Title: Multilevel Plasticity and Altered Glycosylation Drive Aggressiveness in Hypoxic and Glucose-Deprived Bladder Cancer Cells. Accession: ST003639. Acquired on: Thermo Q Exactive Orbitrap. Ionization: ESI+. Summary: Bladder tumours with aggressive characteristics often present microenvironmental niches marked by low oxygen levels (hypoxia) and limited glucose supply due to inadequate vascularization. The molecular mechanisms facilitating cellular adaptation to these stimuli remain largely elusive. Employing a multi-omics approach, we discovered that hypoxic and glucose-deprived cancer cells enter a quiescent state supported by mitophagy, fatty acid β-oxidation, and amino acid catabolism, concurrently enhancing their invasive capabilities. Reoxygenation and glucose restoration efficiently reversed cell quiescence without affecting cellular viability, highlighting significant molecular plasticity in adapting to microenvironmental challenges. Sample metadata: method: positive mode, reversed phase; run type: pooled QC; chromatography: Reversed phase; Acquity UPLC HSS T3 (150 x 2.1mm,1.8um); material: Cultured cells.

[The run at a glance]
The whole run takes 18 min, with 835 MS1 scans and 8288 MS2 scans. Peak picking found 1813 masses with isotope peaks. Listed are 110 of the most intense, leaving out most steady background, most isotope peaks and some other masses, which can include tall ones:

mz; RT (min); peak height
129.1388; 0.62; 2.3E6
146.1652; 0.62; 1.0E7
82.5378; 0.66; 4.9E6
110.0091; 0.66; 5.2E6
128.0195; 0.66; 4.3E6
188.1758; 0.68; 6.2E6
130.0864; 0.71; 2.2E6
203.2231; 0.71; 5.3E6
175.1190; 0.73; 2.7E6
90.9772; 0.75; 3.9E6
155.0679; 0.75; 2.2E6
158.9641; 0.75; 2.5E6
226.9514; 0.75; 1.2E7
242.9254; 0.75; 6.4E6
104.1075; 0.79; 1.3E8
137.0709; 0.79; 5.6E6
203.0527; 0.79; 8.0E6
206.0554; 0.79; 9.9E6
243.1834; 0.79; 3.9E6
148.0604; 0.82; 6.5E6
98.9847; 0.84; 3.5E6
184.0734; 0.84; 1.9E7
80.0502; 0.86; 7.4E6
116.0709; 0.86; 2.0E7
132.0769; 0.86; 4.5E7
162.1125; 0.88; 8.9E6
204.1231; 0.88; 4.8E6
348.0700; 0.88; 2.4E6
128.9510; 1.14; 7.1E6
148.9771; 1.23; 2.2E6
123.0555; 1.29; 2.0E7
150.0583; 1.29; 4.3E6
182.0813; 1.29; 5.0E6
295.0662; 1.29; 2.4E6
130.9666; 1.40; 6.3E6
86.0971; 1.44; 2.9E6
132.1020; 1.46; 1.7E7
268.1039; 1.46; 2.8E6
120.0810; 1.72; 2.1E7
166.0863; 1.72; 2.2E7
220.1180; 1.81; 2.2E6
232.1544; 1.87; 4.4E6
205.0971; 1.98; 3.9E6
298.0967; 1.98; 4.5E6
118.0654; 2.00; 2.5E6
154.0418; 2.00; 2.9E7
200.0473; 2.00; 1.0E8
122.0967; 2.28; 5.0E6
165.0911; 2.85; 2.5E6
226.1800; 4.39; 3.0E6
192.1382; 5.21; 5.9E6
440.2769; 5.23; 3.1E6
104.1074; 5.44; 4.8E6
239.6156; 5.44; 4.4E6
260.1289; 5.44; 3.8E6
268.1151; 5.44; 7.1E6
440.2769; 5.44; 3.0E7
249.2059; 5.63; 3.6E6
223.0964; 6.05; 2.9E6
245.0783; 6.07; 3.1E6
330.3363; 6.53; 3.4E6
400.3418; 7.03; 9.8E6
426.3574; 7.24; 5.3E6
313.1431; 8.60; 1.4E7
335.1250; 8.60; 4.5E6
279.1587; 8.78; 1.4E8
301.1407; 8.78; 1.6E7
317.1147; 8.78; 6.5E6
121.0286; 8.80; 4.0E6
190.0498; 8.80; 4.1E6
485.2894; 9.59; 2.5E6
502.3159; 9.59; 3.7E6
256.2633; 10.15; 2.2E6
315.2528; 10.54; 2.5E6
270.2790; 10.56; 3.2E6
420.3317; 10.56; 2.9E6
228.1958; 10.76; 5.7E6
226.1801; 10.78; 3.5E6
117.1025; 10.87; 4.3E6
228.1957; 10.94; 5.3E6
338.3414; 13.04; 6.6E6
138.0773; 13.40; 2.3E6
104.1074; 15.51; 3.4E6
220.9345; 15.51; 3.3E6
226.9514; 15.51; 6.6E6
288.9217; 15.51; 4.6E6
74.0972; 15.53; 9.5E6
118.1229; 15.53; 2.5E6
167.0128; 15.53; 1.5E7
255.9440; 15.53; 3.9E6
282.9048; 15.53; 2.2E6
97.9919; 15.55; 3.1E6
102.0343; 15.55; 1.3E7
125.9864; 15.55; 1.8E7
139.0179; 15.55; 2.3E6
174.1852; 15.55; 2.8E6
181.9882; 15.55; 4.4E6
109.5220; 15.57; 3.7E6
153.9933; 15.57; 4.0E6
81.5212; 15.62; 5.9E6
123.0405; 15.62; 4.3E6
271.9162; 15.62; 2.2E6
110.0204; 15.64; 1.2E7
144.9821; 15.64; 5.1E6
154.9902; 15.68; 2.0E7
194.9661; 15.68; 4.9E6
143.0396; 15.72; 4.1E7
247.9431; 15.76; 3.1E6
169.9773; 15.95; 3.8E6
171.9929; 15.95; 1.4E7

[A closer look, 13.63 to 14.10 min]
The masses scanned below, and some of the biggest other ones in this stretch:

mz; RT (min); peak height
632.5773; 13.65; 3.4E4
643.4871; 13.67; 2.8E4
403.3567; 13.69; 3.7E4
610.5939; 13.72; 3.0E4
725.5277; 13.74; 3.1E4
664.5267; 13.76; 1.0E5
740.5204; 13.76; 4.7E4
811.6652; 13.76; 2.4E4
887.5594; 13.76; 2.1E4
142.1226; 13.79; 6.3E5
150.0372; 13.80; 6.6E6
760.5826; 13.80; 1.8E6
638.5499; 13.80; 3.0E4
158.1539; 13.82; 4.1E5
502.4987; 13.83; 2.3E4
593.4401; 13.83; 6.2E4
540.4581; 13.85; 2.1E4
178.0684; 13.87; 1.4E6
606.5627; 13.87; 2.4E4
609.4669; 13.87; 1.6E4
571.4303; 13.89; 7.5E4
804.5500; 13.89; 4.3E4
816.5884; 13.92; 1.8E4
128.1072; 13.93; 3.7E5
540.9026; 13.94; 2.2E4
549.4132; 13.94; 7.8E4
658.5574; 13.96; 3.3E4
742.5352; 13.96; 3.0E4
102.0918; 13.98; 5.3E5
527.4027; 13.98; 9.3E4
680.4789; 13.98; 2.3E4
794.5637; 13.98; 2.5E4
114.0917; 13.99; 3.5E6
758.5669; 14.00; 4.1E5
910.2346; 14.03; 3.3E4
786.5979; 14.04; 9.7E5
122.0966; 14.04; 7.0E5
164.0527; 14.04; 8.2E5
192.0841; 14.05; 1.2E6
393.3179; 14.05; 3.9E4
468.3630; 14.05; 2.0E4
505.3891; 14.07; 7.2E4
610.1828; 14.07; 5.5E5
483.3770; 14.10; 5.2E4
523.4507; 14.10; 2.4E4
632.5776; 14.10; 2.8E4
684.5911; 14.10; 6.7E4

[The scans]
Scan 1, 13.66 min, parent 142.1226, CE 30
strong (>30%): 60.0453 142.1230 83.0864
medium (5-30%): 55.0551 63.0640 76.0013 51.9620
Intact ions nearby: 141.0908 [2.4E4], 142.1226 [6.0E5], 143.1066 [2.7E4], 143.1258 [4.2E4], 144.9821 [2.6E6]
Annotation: Ion C8H16NO+, likely [M+H]+ of C8H15NO; structure open. Confidence 0.90.
Structure candidates for C8H15NO [M+H]+, most likely first: N-Cyclohexylacetamide, CC(=O)NC1CCCCC1, p=47%; other, p=53%
Peaks: 55.0551 = C4H7+ loss of C4H9NO; 60.0453 = C2H6NO+ loss of C6H10; 83.0864 = C6H11+ loss of C2H5NO; 142.1230 = precursor

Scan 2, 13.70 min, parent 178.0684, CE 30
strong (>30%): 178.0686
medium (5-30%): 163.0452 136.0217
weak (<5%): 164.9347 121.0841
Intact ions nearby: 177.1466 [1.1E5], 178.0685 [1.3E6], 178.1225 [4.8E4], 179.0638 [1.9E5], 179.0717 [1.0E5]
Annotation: Ion C10H12NS+, likely [M+H]+ of C10H11NS; structure open. Confidence 0.96.
Structure candidates for C10H11NS [M+H]+, most likely first: 2-propan-2-yl-1,3-benzothiazole, CC(C)c1nc2ccccc2s1, p=7%; 2-propan-2-ylthieno[2,3-b]pyridine, CC(C)c1cc2cccnc2s1, p=4%; other, p=89%
Peaks: 136.0217 = C7H6NS+ loss of C3H6; 163.0452 = C9H9NS+•; 178.0686 = precursor

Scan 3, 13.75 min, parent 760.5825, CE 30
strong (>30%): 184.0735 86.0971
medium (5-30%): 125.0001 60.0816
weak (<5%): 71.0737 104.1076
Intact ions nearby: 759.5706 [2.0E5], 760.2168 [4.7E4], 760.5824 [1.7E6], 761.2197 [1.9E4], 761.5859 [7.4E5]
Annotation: Lipid: PC 34:1 (C42H82NO8P, [M+H]+).
Peaks: 60.0816 = C3H10N+; 86.0971 = C5H12N+; 125.0001 = C2H6O4P+; 184.0735 = C5H15NO4P+

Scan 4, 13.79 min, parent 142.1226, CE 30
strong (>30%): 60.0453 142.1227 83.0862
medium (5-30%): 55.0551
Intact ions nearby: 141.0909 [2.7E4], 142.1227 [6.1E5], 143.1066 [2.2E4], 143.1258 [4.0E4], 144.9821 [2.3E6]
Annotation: Ion C8H16NO+, likely [M+H]+ of C8H15NO; structure open. Confidence 0.92.
Structure candidates for C8H15NO [M+H]+, most likely first: N-Cyclohexylacetamide, CC(=O)NC1CCCCC1, p=47%; other, p=53%
Peaks: 55.0551 = C4H7+ loss of C4H9NO; 60.0453 = C2H6NO+ loss of C6H10; 83.0862 = C6H11+ loss of C2H5NO; 142.1227 = precursor

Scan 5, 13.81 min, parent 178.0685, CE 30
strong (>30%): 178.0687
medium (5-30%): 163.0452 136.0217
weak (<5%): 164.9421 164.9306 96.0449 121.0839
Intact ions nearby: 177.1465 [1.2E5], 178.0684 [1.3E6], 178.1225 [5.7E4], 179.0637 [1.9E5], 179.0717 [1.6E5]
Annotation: Ion C10H12NS+, likely [M+H]+ of C10H11NS; structure open. Confidence 0.73.
Peaks: 136.0217 = C7H6NS+ loss of C3H6; 163.0452 = C9H9NS+•; 178.0687 = precursor

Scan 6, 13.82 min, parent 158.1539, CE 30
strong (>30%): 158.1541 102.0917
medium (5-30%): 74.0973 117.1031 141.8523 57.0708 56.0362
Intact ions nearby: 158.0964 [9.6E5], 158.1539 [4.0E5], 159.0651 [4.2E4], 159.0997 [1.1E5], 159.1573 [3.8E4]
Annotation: Ion C9H20NO+, likely [M+H]+ of C9H19NO; structure open. Confidence 0.93.
Structure candidates for C9H19NO [M+H]+, most likely first: isovaleryl diethylamide, CCN(CC)C(=O)CC(C)C, p=8%; N,N-diethylpentanamide, CCCCC(=O)N(CC)CC, p=4%; N-(2-methylpropyl)pentanamide, CCCCC(=O)NCC(C)C, p=3%; other, p=85%
Peaks: 57.0708 = C4H9+ loss of C5H11NO; 74.0973 = C4H12N+ loss of C5H8O; 102.0917 = C5H12NO+ loss of C4H8; 158.1541 = precursor

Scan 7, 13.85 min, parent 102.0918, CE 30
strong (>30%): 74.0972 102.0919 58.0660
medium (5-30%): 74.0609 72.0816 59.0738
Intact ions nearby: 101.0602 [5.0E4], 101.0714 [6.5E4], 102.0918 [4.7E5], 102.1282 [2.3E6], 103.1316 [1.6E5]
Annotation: Ion formula C5H12NO+; adduct and structure open. Confidence 0.94.
Peaks: 58.0660 = C3H8N+ loss of C2H4O; 72.0816 = C4H10N+ loss of CH2O; 74.0609 = C3H8NO+ loss of C2H4; 74.0972 = C4H12N+ loss of CO; 102.0919 = precursor

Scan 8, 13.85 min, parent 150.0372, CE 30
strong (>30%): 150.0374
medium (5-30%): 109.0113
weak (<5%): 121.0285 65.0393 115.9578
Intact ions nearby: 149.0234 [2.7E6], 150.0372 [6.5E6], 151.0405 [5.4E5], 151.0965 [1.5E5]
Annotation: Ion formula C8H8NS+; adduct and structure open. Confidence 1.00. Class: Benzothiazoles.
Peaks: 65.0393 = C5H5+ loss of C3H3NS; 109.0113 = C6H5S+ loss of C2H3N; 150.0374 = precursor

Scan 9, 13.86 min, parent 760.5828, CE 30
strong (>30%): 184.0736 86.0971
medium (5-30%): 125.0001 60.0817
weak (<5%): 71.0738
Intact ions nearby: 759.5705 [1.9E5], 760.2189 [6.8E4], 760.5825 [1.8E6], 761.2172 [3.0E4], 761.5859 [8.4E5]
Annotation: phosphatidylcholine; PC 34:1; C42H82NO8P; [M+H]+.
Peaks: 60.0817 = C3H10N+; 86.0971 = C5H12N+; 125.0001 = C2H6O4P+; 184.0736 = C5H15NO4P+

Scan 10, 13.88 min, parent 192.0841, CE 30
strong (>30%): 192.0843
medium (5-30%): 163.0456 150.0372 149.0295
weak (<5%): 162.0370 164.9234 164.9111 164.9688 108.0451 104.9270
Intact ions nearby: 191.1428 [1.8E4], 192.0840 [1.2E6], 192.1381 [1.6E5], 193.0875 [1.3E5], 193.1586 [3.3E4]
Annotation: Ion formula C11H14NS+; adduct and structure open. Confidence 0.99.
Peaks: 149.0295 = C8H7NS+•; 150.0372 = C8H8NS+ loss of C3H6; 162.0370 = C9H8NS+ loss of C2H6; 163.0456 = C9H9NS+•; 192.0843 = precursor

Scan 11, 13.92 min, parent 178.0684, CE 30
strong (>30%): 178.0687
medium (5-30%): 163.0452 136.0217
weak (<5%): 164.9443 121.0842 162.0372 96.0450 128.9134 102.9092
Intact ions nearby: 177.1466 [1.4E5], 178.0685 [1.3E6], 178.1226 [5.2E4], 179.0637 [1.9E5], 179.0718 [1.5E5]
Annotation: Ion C10H12NS+, likely [M+H]+ of C10H11NS; structure open. Confidence 0.96.
Structure candidates for C10H11NS [M+H]+, most likely first: 2-propan-2-yl-1,3-benzothiazole, CC(C)c1nc2ccccc2s1, p=7%; 2-propan-2-ylthieno[2,3-b]pyridine, CC(C)c1cc2cccnc2s1, p=4%; other, p=89%
Peaks: 136.0217 = C7H6NS+ loss of C3H6; 162.0372 = C9H8NS+ loss of CH4; 163.0452 = C9H9NS+•; 178.0687 = precursor

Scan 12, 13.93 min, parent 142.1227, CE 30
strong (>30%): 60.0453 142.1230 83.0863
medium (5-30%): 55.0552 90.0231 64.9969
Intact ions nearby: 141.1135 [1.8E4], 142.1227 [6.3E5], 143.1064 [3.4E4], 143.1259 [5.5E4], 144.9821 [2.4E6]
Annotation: Ion C8H16NO+, likely [M+H]+ of C8H15NO; structure open. Confidence 0.90.
Structure candidates for C8H15NO [M+H]+, most likely first: N-Cyclohexylacetamide, CC(=O)NC1CCCCC1, p=47%; other, p=53%
Peaks: 55.0552 = C4H7+ loss of C4H9NO; 60.0453 = C2H6NO+ loss of C6H10; 83.0863 = C6H11+ loss of C2H5NO; 142.1230 = precursor

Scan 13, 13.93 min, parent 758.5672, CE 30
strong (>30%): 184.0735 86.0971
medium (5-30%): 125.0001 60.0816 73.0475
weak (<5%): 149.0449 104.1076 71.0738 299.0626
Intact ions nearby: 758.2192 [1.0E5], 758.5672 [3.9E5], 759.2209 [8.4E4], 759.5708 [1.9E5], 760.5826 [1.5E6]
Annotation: Level 3: PC 34:2 | C42H80NO8P | [M+H]+.
Peaks: 60.0816 = C3H10N+; 86.0971 = C5H12N+; 125.0001 = C2H6O4P+; 149.0449 = C5H9O5+; 184.0735 = C5H15NO4P+

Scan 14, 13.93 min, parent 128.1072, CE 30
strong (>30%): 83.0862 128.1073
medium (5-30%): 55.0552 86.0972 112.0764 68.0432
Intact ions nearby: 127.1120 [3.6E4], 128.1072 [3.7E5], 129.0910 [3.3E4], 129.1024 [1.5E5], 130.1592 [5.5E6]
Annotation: Ion C7H14NO+, likely [M+H]+ of C7H13NO; structure open. Confidence 0.93.
Structure candidates for C7H13NO [M+H]+, most likely first: Cyclohexanecarboxamide, NC(=O)C1CCCCC1, p=41%; N-Cyclohexylformamide, O=CNC1CCCCC1, p=19%; other, p=40%
Peaks: 55.0552 = C4H7+ loss of C3H7NO; 83.0862 = C6H11+ loss of CH3NO; 86.0972 = C5H12N+ loss of C2H2O; 112.0764 = C6H10NO+ loss of CH4; 128.1073 = precursor

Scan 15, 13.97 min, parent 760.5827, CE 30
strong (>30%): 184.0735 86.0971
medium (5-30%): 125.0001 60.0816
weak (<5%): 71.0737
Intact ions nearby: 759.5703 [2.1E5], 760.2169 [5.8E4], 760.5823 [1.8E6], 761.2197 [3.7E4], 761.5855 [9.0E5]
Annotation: Fragments are those of a phosphatidylcholine. Mass fits PC 34:1, C42H82NO8P, as [M+H]+.
Peaks: 60.0816 = C3H10N+; 86.0971 = C5H12N+; 125.0001 = C2H6O4P+; 184.0735 = C5H15NO4P+

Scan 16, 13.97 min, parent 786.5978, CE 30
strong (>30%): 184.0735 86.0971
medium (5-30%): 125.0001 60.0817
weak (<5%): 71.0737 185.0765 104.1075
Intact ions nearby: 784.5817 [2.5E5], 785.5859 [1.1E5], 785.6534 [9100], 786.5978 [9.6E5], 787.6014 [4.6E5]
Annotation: Level 3: PC 36:2 | C44H84NO8P | [M+H]+.
Peaks: 60.0817 = C3H10N+; 86.0971 = C5H12N+; 125.0001 = C2H6O4P+; 184.0735 = C5H15NO4P+

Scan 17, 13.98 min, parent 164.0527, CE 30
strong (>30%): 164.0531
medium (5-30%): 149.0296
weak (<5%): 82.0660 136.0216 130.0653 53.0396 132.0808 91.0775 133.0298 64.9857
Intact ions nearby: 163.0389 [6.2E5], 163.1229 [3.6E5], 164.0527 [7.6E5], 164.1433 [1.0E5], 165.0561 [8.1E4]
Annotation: Ion C9H10NS+, likely [M+H]+ of C9H9NS; structure open. Confidence 0.85.
Structure candidates for C9H9NS [M+H]+, most likely first: 2-ethyl-1,3-benzothiazole, CCc1nc2ccccc2s1, p=21%; other, p=79%
Peaks: 53.0396 = C4H5+ loss of C5H5NS; 82.0660 = C5H8N+ loss of C4H2S; 130.0653 = C9H8N+ loss of H2S; 132.0808 = C9H10N+ loss of S; 136.0216 = C7H6NS+ loss of C2H4; 149.0296 = C8H7NS+•; 164.0531 = precursor

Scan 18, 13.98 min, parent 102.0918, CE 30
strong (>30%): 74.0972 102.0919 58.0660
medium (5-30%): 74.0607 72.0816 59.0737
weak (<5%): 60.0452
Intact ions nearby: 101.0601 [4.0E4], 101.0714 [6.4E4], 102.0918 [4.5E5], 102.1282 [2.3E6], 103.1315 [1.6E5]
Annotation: Ion formula C5H12NO+; adduct and structure open. Confidence 0.94.
Peaks: 58.0660 = C3H8N+ loss of C2H4O; 72.0816 = C4H10N+ loss of CH2O; 74.0607 = C3H8NO+ loss of C2H4; 74.0972 = C4H12N+ loss of CO; 102.0919 = precursor

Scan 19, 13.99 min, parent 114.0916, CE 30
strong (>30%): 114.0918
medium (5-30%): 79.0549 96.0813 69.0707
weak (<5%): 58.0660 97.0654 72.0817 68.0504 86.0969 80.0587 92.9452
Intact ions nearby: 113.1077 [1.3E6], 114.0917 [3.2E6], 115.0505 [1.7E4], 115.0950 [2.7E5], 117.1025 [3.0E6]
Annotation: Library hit: Caprolactam; C6H11NO; [M+H]+; O=C1CCCCCN1. The isomer Cyclohexanone oxime (ON=C1CCCCC1) fits about as well. Compound class: Organoheterocyclic compounds / Lactams.
Peaks: 68.0504 = C4H6N+ loss of C2H6O; 69.0707 = C5H9+ loss of CH3NO; 72.0817 = C4H10N+ loss of C2H2O; 79.0549 = C6H7+ loss of H2O + NH3; 86.0969 = C5H12N+ loss of CO; 96.0813 = C6H10N+ loss of H2O; 97.0654 = C6H9O+ loss of NH3; 114.0918 = precursor

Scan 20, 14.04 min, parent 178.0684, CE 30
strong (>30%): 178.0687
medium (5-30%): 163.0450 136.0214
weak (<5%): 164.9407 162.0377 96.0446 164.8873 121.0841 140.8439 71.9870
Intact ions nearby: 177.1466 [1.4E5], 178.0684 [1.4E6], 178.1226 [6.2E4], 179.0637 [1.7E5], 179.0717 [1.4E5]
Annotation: Ion C10H12NS+, likely [M+H]+ of C10H11NS; structure open. Confidence 0.95.
Structure candidates for C10H11NS [M+H]+, most likely first: 2-propan-2-yl-1,3-benzothiazole, CC(C)c1nc2ccccc2s1, p=7%; 2-propan-2-ylthieno[2,3-b]pyridine, CC(C)c1cc2cccnc2s1, p=4%; other, p=89%
Peaks: 136.0214 = C7H6NS+ loss of C3H6; 162.0377 = C9H8NS+ loss of CH4; 163.0450 = C9H9NS+•; 178.0687 = precursor

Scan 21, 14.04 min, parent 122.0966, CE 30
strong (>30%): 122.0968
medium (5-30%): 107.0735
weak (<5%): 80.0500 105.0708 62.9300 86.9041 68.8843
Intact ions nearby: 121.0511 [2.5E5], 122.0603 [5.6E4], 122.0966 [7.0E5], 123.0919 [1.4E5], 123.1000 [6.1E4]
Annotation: Ion C8H12N+, likely [M+H]+ of C8H11N; structure open. Confidence 0.97.
Peaks: 80.0500 = C5H6N+ loss of C3H6; 105.0708 = C8H9+ loss of NH3; 107.0735 = C7H9N+•; 122.0968 = precursor

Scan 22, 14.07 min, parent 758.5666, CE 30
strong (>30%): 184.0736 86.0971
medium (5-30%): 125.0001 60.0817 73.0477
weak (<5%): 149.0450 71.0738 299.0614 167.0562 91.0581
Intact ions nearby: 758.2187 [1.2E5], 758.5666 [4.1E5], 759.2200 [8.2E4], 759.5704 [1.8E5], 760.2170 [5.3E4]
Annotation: Fragments are those of a phosphatidylcholine. Mass fits PC 34:2, C42H80NO8P, as [M+H]+. Only the total of carbons and double bonds is known.
Peaks: 60.0817 = C3H10N+; 86.0971 = C5H12N+; 125.0001 = C2H6O4P+; 184.0736 = C5H15NO4P+

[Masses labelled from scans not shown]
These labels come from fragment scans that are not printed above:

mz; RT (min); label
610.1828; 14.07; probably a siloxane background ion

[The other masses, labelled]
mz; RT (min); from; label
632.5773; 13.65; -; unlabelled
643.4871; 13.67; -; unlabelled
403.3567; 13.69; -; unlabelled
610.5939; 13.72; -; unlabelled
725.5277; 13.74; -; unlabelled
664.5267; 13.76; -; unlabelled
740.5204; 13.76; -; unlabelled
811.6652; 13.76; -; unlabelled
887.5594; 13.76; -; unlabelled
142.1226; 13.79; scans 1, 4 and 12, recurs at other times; probably C8H15NO [M+H]+ (perhaps background, or a peak's tail)
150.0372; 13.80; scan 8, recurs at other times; C8H8NS+ (perhaps background, or a peak's tail)
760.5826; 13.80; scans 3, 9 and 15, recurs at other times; PC 34:1, C42H82NO8P [M+H]+ (perhaps background, or a peak's tail)
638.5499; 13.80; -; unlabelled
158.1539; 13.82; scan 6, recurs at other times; probably C9H19NO [M+H]+ (perhaps background, or a peak's tail)
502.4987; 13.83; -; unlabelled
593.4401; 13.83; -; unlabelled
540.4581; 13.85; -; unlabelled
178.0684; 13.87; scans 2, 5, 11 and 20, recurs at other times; probably C10H11NS [M+H]+ (perhaps background, or a peak's tail)
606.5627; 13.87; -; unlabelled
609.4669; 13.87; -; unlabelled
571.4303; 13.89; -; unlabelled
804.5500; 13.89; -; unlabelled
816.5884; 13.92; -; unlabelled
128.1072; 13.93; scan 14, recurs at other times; probably C7H13NO [M+H]+ (perhaps background, or a peak's tail)
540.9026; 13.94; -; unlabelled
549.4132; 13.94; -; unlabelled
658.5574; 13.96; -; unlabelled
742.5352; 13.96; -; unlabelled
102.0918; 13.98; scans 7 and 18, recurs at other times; C5H12NO+ (perhaps background, or a peak's tail)
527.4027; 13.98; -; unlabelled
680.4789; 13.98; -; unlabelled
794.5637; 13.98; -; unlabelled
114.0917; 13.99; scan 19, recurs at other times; putatively Caprolactam or an isomer, C6H11NO [M+H]+, usually a lab contaminant (perhaps background, or a peak's tail)
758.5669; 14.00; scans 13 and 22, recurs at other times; PC 34:2, C42H80NO8P [M+H]+ (perhaps background, or a peak's tail)
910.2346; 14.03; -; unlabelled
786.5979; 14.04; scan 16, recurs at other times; PC 36:2, C44H84NO8P [M+H]+ (perhaps background, or a peak's tail)
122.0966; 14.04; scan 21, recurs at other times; probably C8H11N [M+H]+ (perhaps background, or a peak's tail)
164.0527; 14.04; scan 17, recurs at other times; probably C9H9NS [M+H]+ (perhaps background, or a peak's tail)
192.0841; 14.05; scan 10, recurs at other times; C11H14NS+ (perhaps background, or a peak's tail)
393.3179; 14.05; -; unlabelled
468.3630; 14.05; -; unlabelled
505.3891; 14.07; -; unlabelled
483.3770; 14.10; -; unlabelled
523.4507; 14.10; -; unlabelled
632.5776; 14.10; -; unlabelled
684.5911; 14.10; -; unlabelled